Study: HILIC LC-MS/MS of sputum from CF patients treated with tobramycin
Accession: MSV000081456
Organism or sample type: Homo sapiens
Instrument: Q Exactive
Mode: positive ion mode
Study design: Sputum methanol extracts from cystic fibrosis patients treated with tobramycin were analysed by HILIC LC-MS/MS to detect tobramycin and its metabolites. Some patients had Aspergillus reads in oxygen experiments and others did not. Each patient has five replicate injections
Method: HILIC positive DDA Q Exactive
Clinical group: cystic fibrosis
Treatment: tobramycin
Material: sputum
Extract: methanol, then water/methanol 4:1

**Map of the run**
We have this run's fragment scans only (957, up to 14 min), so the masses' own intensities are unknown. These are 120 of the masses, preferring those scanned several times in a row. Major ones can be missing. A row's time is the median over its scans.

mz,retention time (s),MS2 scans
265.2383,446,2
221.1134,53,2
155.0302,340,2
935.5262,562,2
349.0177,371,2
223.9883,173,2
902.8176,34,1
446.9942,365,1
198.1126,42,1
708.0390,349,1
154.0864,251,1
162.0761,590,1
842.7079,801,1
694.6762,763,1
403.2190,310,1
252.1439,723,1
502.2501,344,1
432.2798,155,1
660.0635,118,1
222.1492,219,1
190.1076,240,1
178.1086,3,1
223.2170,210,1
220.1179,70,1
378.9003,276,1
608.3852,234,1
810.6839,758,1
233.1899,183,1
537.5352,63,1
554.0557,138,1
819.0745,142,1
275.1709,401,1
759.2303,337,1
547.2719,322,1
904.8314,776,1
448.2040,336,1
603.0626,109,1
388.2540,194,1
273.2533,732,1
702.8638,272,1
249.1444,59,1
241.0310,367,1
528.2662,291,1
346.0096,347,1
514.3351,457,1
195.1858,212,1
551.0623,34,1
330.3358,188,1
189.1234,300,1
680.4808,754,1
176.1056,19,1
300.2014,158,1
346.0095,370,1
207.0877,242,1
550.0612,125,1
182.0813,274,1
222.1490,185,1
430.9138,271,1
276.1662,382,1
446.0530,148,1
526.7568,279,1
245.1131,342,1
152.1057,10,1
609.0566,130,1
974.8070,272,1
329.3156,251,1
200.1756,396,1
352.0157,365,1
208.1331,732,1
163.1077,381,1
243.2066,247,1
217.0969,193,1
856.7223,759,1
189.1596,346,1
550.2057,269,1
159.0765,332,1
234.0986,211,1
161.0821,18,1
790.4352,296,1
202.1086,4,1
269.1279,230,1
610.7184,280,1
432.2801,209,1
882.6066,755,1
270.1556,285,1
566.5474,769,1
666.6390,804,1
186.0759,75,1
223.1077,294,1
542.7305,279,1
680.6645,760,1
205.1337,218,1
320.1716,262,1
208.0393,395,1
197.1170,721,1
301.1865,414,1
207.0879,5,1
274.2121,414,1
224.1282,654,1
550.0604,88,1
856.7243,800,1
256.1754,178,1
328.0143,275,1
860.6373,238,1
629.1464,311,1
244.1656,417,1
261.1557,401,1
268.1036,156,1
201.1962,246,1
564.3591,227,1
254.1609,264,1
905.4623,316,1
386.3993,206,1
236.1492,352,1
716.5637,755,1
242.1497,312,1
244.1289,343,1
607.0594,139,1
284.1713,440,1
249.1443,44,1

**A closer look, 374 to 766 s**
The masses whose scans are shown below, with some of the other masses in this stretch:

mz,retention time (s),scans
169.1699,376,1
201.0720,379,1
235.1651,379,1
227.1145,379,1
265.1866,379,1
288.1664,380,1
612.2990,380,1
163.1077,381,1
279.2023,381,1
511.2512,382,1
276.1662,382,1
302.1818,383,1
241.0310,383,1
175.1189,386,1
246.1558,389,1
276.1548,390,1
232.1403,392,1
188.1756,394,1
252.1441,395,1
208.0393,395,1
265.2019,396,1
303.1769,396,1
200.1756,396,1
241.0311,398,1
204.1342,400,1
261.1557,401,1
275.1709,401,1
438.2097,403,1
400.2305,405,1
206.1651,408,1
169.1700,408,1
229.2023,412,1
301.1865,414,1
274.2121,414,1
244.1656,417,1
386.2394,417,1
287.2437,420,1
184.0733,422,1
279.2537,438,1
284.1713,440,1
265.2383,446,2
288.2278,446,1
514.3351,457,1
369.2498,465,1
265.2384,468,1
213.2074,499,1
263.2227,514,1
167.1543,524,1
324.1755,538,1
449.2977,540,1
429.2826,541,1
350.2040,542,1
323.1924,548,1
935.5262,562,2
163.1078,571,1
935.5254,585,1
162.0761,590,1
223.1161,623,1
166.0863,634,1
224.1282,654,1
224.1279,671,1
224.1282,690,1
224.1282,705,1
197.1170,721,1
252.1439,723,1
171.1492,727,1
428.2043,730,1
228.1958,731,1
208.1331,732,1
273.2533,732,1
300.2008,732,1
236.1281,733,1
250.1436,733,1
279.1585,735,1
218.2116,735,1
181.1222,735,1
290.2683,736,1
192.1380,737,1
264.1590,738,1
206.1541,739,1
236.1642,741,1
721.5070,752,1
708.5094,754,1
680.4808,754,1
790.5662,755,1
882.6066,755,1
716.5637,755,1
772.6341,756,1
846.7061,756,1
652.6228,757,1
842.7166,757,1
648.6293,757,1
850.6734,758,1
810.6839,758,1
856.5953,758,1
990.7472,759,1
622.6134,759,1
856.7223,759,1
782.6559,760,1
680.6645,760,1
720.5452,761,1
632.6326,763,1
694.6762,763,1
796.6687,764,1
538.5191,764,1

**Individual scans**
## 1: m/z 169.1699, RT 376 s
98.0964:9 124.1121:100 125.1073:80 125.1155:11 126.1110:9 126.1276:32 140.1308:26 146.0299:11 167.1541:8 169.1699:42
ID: Ion C10H21N2+, likely [M+H]+ of C10H20N2; structure open. Estimated probability 0.88.
Peaks:
m/z 98.0964 C6H12N+ (C4H9N lost)
m/z 124.1121 C8H14N+ (C2H7N lost)
m/z 125.1073 C7H13N2+ (C3H8 lost)
m/z 126.1276 C8H16N+ (C2H5N lost)
m/z 169.1699 C10H21N2+ (precursor)

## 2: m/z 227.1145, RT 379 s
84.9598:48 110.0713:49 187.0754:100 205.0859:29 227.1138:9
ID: Ion formula C9H15N4O3+; adduct and structure open. This scan alone may not settle the call. Some main peaks are unassigned, so the spectrum may be mixed.

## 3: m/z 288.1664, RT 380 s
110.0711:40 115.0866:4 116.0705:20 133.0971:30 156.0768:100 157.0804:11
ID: Tentative formulas, best first: C11H22N5O4+ 0.72. Top candidate: [M+H]+ of C11H21N5O4. If C11H22N5O4+: fragment formulas: 156.0768 C6H10N3O2+, 133.0971 C5H13N2O2+, 116.0705 C5H10NO2+, 115.0866 C5H11N2O+, 110.0711 C5H8N3+. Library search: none.

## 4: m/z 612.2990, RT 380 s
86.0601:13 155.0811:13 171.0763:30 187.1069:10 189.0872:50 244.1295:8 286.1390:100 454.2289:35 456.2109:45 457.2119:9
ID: Small ions: 171.0763 C7H11N2O3+, 86.0601 C4H8NO+. No confident formula. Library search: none.

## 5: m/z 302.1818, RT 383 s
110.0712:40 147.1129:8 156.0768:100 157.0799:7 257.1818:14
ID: Tentative formulas, best first: C12H24N5O4+ 0.52. Top candidate: [M+H]+ of C12H23N5O4. If C12H24N5O4+: assigned product ions: 156.0768 C6H10N3O2+, 147.1129 C6H15N2O2+, 110.0712 C5H8N3+. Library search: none.

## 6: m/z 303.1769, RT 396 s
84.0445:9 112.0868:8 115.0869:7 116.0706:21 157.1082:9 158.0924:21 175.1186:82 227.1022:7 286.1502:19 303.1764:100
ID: Mass differences fit NH3 to 286.1502. Tentative formulas, best first: C11H23N6O4+ 0.62. Top candidate: [M+H]+ of C11H22N6O4. If C11H23N6O4+: assigned product ions: 286.1502 C11H20N5O4+, 175.1186 C6H15N4O2+, 158.0924 C6H12N3O2+, 157.1082 C6H13N4O+, 116.0706 C5H10NO2+, 115.0869 C5H11N2O+, 112.0868 C5H10N3+, 84.0445 C4H6NO+. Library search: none.

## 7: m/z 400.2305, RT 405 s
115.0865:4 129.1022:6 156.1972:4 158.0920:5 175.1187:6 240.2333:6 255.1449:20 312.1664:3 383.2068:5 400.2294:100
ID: Small ions: 158.0920 C6H12N3O2+, 129.1022 C6H13N2O+, 115.0865 C5H11N2O+. Tentative formulas, best first: C16H30N7O5+ 0.25. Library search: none.

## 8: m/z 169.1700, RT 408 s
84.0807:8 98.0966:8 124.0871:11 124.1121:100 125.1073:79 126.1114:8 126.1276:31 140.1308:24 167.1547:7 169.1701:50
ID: Ion C10H21N2+, likely [M+H]+ of C10H20N2; structure open. Estimated probability 0.89.
Peaks:
m/z 84.0807 C5H10N+ (C5H11N lost)
m/z 98.0966 C6H12N+ (C4H9N lost)
m/z 124.1121 C8H14N+ (C2H7N lost)
m/z 125.1073 C7H13N2+ (C3H8 lost)
m/z 126.1276 C8H16N+ (C2H5N lost)
m/z 169.1701 C10H21N2+ (precursor)

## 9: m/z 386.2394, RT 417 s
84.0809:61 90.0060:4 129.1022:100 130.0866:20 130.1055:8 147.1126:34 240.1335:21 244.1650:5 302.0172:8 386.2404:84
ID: [M+H]+ of C17H31N5O5; a weak lead is PyroGlu-Lys-Lys, NCCCCC(NC(=O)C(CCCCN)NC(=O)C1CCC(=O)N1)C(=O)O or something close to it. Estimated probability 0.68.
Peaks:
m/z 84.0809 C5H10N+
m/z 129.1022 C6H13N2O+
m/z 130.0866 C6H12NO2+
m/z 147.1126 C6H15N2O2+
m/z 240.1335 C11H18N3O3+ (C6H14N2O2 lost)
m/z 244.1650 C11H22N3O3+ (C6H10N2O2 lost)
m/z 386.2404 C17H32N5O5+ (precursor)

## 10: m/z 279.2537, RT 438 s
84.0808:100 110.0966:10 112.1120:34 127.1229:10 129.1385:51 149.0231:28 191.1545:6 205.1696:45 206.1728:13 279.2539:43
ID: Small ions: 129.1385 C7H17N2+, 127.1229 C7H15N2+, 112.1120 C7H14N+, 110.0966 C7H12N+, 84.0808 C5H10N+. Tentative formulas, best first: C16H31N4+ 0.45. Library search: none.

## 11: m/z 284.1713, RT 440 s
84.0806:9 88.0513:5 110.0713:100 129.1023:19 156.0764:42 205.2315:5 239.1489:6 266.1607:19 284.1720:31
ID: [M+H]+ of C12H21N5O3; a weak lead is Histidinyl-Lysine, NCCCCC(NC(=O)C(N)Cc1c[nH]cn1)C(=O)O or something close to it. Estimated probability 0.53.
Peaks:
m/z 84.0806 C5H10N+
m/z 110.0713 C5H8N3+ (C7H14N2O3 lost)
m/z 129.1023 C6H13N2O+ (C6H9N3O2 lost)
m/z 156.0764 C6H10N3O2+ (C6H12N2O lost)
m/z 266.1607 C12H20N5O2+ (H2O lost)
m/z 284.1720 C12H22N5O3+ (precursor)

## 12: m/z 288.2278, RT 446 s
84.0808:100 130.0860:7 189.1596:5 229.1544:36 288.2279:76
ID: Mass differences fit C3H9N to 229.1544. Tentative formulas, best first: C14H30N3O3+ 0.74. Top candidate: [M+H]+ of C14H29N3O3. If C14H30N3O3+: peaks explained: 229.1544 C11H21N2O3+, 189.1596 C9H21N2O2+, 130.0860 C6H12NO2+, 84.0808 C5H10N+. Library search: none.

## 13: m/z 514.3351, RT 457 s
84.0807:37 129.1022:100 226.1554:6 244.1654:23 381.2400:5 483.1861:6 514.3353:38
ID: Small ions: 129.1022 C6H13N2O+, 84.0807 C5H10N+. No confident formula. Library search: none.

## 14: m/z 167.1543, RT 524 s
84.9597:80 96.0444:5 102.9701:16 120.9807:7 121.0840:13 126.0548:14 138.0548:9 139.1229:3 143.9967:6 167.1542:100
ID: Tentative composition C10H19N2+. The call may need more than this one scan. Some main peaks are unassigned, so the spectrum may be mixed.

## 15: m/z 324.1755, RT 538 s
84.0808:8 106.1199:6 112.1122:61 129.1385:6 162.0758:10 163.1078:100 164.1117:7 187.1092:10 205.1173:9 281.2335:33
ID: Ion C12H26N3O7+, likely [M+H]+ of C12H25N3O7; structure open. Estimated probability 0.87.
Peaks:
m/z 84.0808 C5H10N+
m/z 112.1122 C7H14N+
m/z 129.1385 C7H17N2+ (C5H9NO7 lost)
m/z 162.0758 C6H12NO4+ (C6H14N2O3 lost)
m/z 163.1078 C6H15N2O3+ (C6H11NO4 lost)
m/z 205.1173 C8H17N2O4+ (C4H9NO3 lost)
Candidates for C12H25N3O7 [M+H]+, with the chance of each:
4-O-(6-Amino-6-deoxy-glucopyranosyl)-2-deoxy-streptamine, NCC1OC(OC2C(N)CC(N)C(O)C2O)C(O)C(O)C1O 0.25
Paromamine, NC1CC(N)C(OC2OC(CO)C(O)C(O)C2N)C(O)C1O 0.21
Tobramycin, fragment AB or degraded, NC1CC(N)C(OC2OC(CO)C(O)C(N)C2O)C(O)C1O 0.12
none of these 0.42

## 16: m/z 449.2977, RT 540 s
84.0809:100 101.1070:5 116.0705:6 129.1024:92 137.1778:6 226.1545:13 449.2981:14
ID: Small ions: 129.1024 C6H13N2O+, 116.0705 C5H10NO2+, 101.1070 C5H13N2+, 84.0809 C5H10N+. Tentative formulas, best first: C20H41N4O7+ 0.20. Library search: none.

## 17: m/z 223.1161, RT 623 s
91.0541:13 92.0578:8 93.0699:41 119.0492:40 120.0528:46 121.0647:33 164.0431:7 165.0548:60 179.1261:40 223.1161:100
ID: Ion formula C12H16NO3+; adduct and structure open. The selected precursor is its M+1 isotope peak. Estimated probability 0.91.

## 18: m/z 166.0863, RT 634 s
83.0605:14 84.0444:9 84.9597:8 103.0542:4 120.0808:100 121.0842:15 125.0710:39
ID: [M+H]+ of C9H11NO2; best candidate, uncertain: Phenylalanine, NC(Cc1ccccc1)C(=O)O. Estimated probability 0.57. Class: Carboxylic acids and derivatives.
Peaks:
m/z 84.0444 C4H6NO+ (C5H6O lost)
m/z 103.0542 C8H7+ (CH5NO2 lost)
m/z 120.0808 C8H10N+ (CH2O2 lost)
Candidates for C9H11NO2 [M+H]+, with the chance of each:
Phenylalanine, NC(Cc1ccccc1)C(=O)O 0.57
none of these 0.43

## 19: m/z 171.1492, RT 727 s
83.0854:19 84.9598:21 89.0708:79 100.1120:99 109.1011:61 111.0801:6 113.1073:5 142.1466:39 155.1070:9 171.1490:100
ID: Ion C9H19N2O+, likely [M+H]+ of C9H18N2O; structure open. Estimated probability 0.89.
Peaks:
m/z 83.0854 C6H11+ (C3H8N2O lost)
m/z 89.0708 C3H9N2O+ (C6H10 lost)
m/z 100.1120 C6H14N+ (C3H5NO lost)
m/z 109.1011 C8H13+ (CH6N2O lost)
m/z 111.0801 C7H11O+ (C2H8N2 lost)
m/z 113.1073 C6H13N2+ (C3H6O lost)
m/z 171.1490 C9H19N2O+ (precursor)
Candidates for C9H18N2O [M+H]+, with the chance of each:
1-Cyclohexyl-3-ethylurea, CCNC(=O)NC1CCCCC1 0.11
2-amino-N-cyclohexylpropanamide, CC(N)C(=O)NC1CCCCC1 0.07
none of these 0.82

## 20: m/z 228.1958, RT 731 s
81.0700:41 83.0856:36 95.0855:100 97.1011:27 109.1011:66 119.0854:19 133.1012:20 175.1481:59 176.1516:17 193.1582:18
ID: Ion formula C13H26NO2+; adduct and structure open. Estimated probability 1.00.
Peaks:
m/z 81.0700 C6H9+ (C7H17NO2 lost)
m/z 83.0856 C6H11+ (C7H15NO2 lost)
m/z 95.0855 C7H11+ (C6H15NO2 lost)
m/z 97.1011 C7H13+ (C6H13NO2 lost)
m/z 109.1011 C8H13+ (C5H13NO2 lost)
m/z 119.0854 C9H11+
m/z 133.1012 C10H13+
m/z 175.1481 C13H19+ (2 H2O + NH3 lost)
m/z 193.1582 C13H21O+ (H2O + NH3 lost)

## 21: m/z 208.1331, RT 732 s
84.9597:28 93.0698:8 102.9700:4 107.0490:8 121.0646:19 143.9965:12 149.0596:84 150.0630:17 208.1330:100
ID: Ion formula C12H18NO2+; adduct and structure open. Estimated probability 1.00.
Peaks:
m/z 93.0698 C7H9+ (C5H9NO2 lost)
m/z 107.0490 C7H7O+ (C5H11NO lost)
m/z 121.0646 C8H9O+ (C4H9NO lost)
m/z 149.0596 C9H9O2+ (C3H9N lost)
m/z 208.1330 C12H18NO2+ (precursor)
Candidates for C12H17NO2 [M]+, with the chance of each:
Phenylalanine betaine, C[N+](C)(C)C(Cc1ccccc1)C(=O)[O-] 0.12
none of these 0.88

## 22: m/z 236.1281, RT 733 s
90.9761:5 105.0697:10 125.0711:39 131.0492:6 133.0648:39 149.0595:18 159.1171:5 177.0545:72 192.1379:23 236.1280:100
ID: Ion formula C13H18NO3+; adduct and structure open. Estimated probability 1.00.
Peaks:
m/z 105.0697 C8H9+ (C5H9NO3 lost)
m/z 131.0492 C9H7O+ (C4H11NO2 lost)
m/z 133.0648 C9H9O+ (C4H9NO2 lost)
m/z 149.0595 C9H9O2+ (C4H9NO lost)
m/z 159.1171 C12H15+ (CH3NO3 lost)
m/z 177.0545 C10H9O3+ (C3H9N lost)
m/z 192.1379 C12H18NO+ (CO2 lost)
m/z 236.1280 C13H18NO3+ (precursor)

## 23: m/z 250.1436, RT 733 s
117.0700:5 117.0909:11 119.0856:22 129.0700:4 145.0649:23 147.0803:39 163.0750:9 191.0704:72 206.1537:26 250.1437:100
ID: Ion formula C14H20NO3+; adduct and structure open. Estimated probability 0.99.
Peaks:
m/z 117.0700 C9H9+ (C5H11NO3 lost)
m/z 117.0909 C6H13O2+ (C8H7NO lost)
m/z 119.0856 C9H11+ (C5H9NO3 lost)
m/z 129.0700 C10H9+ (C4H11NO3 lost)
m/z 145.0649 C10H9O+ (C4H11NO2 lost)
m/z 147.0803 C10H11O+ (C4H9NO2 lost)
m/z 163.0750 C10H11O2+ (C4H9NO lost)
m/z 191.0704 C11H11O3+ (C3H9N lost)
m/z 206.1537 C13H20NO+ (CO2 lost)
m/z 250.1437 C14H20NO3+ (precursor)

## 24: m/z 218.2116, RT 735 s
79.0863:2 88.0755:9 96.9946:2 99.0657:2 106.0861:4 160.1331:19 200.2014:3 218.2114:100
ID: Ion formula C12H28NO2+; adduct and structure open. Estimated probability 1.00.
Peaks:
m/z 160.1331 C8H18NO2+ (C4H10 lost)
m/z 200.2014 C12H26NO+ (H2O lost)
m/z 218.2114 C12H28NO2+ (precursor)

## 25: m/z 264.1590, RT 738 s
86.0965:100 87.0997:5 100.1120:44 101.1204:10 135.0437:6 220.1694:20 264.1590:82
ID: Tentative composition C15H22NO3+. Estimated probability 0.60.
Peaks:
m/z 86.0965 C5H12N+ (C10H10O3 lost)
m/z 100.1120 C6H14N+ (C9H8O3 lost)
m/z 135.0437 C8H7O2+ (C7H15NO lost)
m/z 220.1694 C14H22NO+ (CO2 lost)
m/z 264.1590 C15H22NO3+ (precursor)

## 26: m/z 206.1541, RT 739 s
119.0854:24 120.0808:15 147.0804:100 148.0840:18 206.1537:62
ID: Ion formula C13H20NO+; adduct and structure open. Estimated probability 1.00.
Peaks:
m/z 119.0854 C9H11+ (C4H9NO lost)
m/z 120.0808 C8H10N+ (C5H10O lost)
m/z 147.0804 C10H11O+ (C3H9N lost)
m/z 206.1537 C13H20NO+ (precursor)
Candidates, with the chance of each:
CC(=O)c1ccc(CC[N+](C)(C)C)cc1 as [M]+ (in silico) 0.13
CCCNC1CCc2c(O)cccc2C1 as [M+H]+ 0.13
none of these 0.74

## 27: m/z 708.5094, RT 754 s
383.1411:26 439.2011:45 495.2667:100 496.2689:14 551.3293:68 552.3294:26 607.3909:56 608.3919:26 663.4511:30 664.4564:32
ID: Mass differences fit C2H7N to 663.4511. No confident formula. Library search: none.

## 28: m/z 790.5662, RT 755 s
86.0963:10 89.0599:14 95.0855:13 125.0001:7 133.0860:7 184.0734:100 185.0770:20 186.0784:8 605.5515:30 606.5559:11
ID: Small ions: 133.0860 C6H13O3+, 95.0855 C7H11+, 89.0599 C4H9O2+, 86.0963 C5H12N+. No confident formula. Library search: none.

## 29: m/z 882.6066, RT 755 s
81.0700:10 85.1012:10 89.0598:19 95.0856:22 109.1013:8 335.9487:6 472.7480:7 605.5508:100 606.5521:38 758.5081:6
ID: Fragments are those of a phosphatidylinositol. Mass fits PI 36:1, C45H85O13P, as [M+NH4]+.
Peaks:
m/z 81.0700 C6H9+
m/z 85.1012 C6H13+
m/z 95.0856 C7H11+
m/z 109.1013 C8H13+
m/z 605.5508 C39H73O4+

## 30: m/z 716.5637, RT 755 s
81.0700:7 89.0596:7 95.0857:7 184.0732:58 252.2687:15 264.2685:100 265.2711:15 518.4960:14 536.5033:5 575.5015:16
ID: Small ions: 95.0857 C7H11+, 89.0596 C4H9O2+, 81.0700 C6H9+. No confident formula. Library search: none.

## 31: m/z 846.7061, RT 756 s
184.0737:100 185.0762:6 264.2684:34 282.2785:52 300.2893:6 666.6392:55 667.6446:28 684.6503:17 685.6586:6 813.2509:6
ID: No confident formula. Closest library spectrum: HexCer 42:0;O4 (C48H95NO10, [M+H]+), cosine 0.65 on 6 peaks; too weak to name it. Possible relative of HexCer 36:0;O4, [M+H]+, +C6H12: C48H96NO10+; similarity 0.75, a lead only.

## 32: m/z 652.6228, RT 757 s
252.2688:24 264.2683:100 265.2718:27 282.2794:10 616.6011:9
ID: Ion C41H82NO4+, likely [M+H]+ of C41H81NO4; structure open. Estimated probability 0.96.
Peaks:
m/z 252.2688 C17H34N+
m/z 264.2683 C18H34N+
m/z 282.2794 C18H36NO+
m/z 616.6011 C41H78NO2+ (2 H2O lost)

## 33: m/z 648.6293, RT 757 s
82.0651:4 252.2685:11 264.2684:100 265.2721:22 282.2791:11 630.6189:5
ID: Level 3: Cer 18:1;O2/24:1 | C42H81NO3 | [M+H]+.
Peaks:
m/z 82.0651 C5H8N+
m/z 252.2685 C17H34N+
m/z 264.2684 C18H34N+
m/z 282.2791 C18H36NO+
m/z 630.6189 C42H80NO2+ (H2O lost)

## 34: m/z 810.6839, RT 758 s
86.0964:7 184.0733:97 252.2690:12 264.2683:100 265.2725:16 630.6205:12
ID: Level 3: HexCer 18:1;O2/24:1 | C48H91NO8 | [M+H]+.
Peaks:
m/z 252.2690 C17H34N+
m/z 264.2683 C18H34N+
m/z 630.6205 C42H80NO2+ (C6H12O6 lost)

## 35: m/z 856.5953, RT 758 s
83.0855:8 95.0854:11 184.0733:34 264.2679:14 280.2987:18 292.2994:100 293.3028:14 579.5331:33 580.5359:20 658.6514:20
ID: Precursor ion composition C43H87NO13P+; no structure assigned.
Peaks:
m/z 83.0855 C6H11+
m/z 95.0854 C7H11+
m/z 184.0733 C5H15NO4P+
m/z 264.2679 C18H34N+
m/z 280.2987 C19H38N+
m/z 292.2994 C20H38N+
m/z 579.5331 C37H71O4+

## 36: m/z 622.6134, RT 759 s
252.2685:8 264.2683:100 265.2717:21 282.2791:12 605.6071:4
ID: Fragments are those of a ceramide. Mass fits Cer 18:1;O2/22:0, C40H79NO3, as [M+H]+.
Peaks:
m/z 252.2685 C17H34N+
m/z 264.2683 C18H34N+
m/z 282.2791 C18H36NO+

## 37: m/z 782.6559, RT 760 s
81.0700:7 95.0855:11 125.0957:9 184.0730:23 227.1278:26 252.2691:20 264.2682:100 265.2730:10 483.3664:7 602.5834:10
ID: Small ions: 95.0855 C7H11+, 81.0700 C6H9+. No confident formula. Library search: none.

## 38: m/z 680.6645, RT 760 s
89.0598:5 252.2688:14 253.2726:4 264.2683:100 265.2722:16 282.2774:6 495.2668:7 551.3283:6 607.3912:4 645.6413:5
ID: Small ions: 89.0598 C4H9O2+. Tentative formulas, best first: C42H86N3O3+ 0.15. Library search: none.

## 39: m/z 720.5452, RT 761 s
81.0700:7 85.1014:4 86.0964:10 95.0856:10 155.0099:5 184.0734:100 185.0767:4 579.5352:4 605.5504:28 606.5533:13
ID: Small ions: 95.0856 C7H11+, 86.0964 C5H12N+, 81.0700 C6H9+. No confident formula. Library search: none.

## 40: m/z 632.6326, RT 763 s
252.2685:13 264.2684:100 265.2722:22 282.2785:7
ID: [M+H-H2O]+ of Cer 18:1;O2/24:0, C42H83NO3 (rule-based lipid annotation).
Peaks:
m/z 252.2685 C17H34N+
m/z 264.2684 C18H34N+
m/z 282.2785 C18H36NO+

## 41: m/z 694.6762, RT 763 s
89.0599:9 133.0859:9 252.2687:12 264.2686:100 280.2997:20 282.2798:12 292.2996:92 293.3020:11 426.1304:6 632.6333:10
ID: Small ions: 133.0859 C6H13O3+, 89.0599 C4H9O2+. No confident formula. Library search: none.

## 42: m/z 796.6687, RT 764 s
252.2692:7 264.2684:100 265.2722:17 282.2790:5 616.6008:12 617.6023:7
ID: Lipid: HexCer 18:1;O2/23:1 (C47H89NO8, [M+H]+).
Peaks:
m/z 252.2692 C17H34N+
m/z 264.2684 C18H34N+
m/z 282.2790 C18H36NO+
m/z 616.6008 C41H78NO2+ (C6H12O6 lost)
m/z 617.6023 C45H77+

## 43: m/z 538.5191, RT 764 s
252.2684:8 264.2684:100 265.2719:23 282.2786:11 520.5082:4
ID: Level 3: Cer 18:1;O2/16:0 | C34H67NO3 | [M+H]+. Double-bond positions are not determined.
Peaks:
m/z 252.2684 C17H34N+
m/z 264.2684 C18H34N+
m/z 282.2786 C18H36NO+
m/z 520.5082 C34H66NO2+ (H2O lost)

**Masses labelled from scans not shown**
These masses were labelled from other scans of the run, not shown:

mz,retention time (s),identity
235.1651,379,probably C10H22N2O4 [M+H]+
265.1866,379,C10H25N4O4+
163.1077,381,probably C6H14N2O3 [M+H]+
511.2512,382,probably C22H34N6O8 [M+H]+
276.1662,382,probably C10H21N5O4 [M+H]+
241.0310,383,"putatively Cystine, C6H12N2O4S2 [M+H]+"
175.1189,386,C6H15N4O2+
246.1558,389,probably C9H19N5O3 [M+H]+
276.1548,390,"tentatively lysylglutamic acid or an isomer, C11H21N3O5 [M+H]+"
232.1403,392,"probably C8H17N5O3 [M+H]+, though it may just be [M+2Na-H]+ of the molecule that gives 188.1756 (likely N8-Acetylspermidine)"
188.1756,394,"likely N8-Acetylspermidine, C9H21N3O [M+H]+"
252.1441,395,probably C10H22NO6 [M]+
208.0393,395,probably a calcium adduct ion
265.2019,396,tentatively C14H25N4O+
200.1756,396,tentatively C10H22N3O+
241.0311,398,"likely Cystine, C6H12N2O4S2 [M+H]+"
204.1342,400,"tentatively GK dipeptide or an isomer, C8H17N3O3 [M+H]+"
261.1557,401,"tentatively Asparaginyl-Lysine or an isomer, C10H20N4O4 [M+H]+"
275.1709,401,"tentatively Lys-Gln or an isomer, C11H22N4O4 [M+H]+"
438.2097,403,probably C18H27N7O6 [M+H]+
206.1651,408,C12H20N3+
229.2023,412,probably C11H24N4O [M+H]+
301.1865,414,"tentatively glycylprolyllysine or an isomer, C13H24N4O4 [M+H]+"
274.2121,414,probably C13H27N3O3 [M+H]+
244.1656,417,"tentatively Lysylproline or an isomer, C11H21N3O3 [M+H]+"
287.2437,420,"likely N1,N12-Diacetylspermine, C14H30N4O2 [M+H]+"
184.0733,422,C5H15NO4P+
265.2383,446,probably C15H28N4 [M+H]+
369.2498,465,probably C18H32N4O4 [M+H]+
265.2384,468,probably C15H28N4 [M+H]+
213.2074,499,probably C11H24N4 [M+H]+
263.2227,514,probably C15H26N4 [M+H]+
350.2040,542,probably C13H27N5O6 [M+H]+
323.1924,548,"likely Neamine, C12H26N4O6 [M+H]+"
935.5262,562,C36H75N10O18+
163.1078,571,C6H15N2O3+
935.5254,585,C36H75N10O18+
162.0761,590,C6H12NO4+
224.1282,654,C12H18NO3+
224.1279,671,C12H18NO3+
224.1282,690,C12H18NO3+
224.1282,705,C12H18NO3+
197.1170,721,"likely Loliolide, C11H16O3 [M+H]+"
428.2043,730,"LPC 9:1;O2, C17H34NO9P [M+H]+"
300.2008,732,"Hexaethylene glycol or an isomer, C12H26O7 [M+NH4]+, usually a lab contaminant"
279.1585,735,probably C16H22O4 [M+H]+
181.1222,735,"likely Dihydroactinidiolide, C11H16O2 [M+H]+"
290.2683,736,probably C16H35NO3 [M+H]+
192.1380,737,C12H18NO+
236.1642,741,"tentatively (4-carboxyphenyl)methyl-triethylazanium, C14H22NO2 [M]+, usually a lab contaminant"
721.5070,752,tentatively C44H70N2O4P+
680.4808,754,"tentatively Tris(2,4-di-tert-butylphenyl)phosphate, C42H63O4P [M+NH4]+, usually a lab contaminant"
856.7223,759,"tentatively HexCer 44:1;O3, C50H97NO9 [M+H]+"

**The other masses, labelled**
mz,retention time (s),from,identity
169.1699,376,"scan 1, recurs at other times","probably C10H20N2 [M+H]+ (perhaps background, or a peak's tail)"
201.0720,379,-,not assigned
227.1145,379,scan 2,probably C9H15N4O3+ (the spectrum may be mixed)
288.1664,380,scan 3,not assigned
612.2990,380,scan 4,not assigned
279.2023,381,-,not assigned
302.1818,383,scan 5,not assigned
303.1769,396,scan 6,not assigned
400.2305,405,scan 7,not assigned
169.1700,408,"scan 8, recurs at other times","probably C10H20N2 [M+H]+ (perhaps background, or a peak's tail)"
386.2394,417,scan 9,"tentatively PyroGlu-Lys-Lys or an isomer, C17H31N5O5 [M+H]+"
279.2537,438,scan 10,not assigned
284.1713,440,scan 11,"tentatively Histidinyl-Lysine or an isomer, C12H21N5O3 [M+H]+"
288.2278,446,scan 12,not assigned
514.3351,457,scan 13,not assigned
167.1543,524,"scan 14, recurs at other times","tentatively C10H19N2+ (the spectrum may be mixed) (perhaps background, or a peak's tail)"
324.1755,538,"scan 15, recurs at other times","probably C12H25N3O7 [M+H]+ (perhaps background, or a peak's tail)"
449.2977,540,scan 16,not assigned
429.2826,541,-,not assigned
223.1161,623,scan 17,perhaps an isotope peak of C12H16NO3+
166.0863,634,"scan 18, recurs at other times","tentatively Phenylalanine, C9H11NO2 [M+H]+ (perhaps background, or a peak's tail)"
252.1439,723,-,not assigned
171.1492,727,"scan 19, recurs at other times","probably C9H18N2O [M+H]+ (perhaps background, or a peak's tail)"
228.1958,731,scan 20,C13H26NO2+
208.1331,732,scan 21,C12H18NO2+
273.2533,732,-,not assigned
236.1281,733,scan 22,C13H18NO3+
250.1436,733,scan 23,C14H20NO3+
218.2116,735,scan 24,C12H28NO2+
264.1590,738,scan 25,tentatively C15H22NO3+
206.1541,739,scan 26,C13H20NO+
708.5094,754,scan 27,not assigned
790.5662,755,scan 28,not assigned
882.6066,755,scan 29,"PI 36:1, C45H85O13P [M+NH4]+"
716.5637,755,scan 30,not assigned
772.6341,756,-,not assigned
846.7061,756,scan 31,not assigned
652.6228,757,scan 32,probably C41H81NO4 [M+H]+
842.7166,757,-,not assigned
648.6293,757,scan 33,"Cer 18:1;O2/24:1, C42H81NO3 [M+H]+"
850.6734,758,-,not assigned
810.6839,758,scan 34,"HexCer 18:1;O2/24:1, C48H91NO8 [M+H]+"
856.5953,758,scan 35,C43H87NO13P+
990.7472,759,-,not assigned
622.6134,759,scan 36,"Cer 18:1;O2/22:0, C40H79NO3 [M+H]+"
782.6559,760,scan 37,not assigned
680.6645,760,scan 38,not assigned
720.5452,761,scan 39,not assigned
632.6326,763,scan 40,"Cer 18:1;O2/24:0, C42H83NO3 [M+H-H2O]+"
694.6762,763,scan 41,not assigned
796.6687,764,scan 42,"HexCer 18:1;O2/23:1, C47H89NO8 [M+H]+"
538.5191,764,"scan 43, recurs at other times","Cer 18:1;O2/16:0, C34H67NO3 [M+H]+ (perhaps background, or a peak's tail)"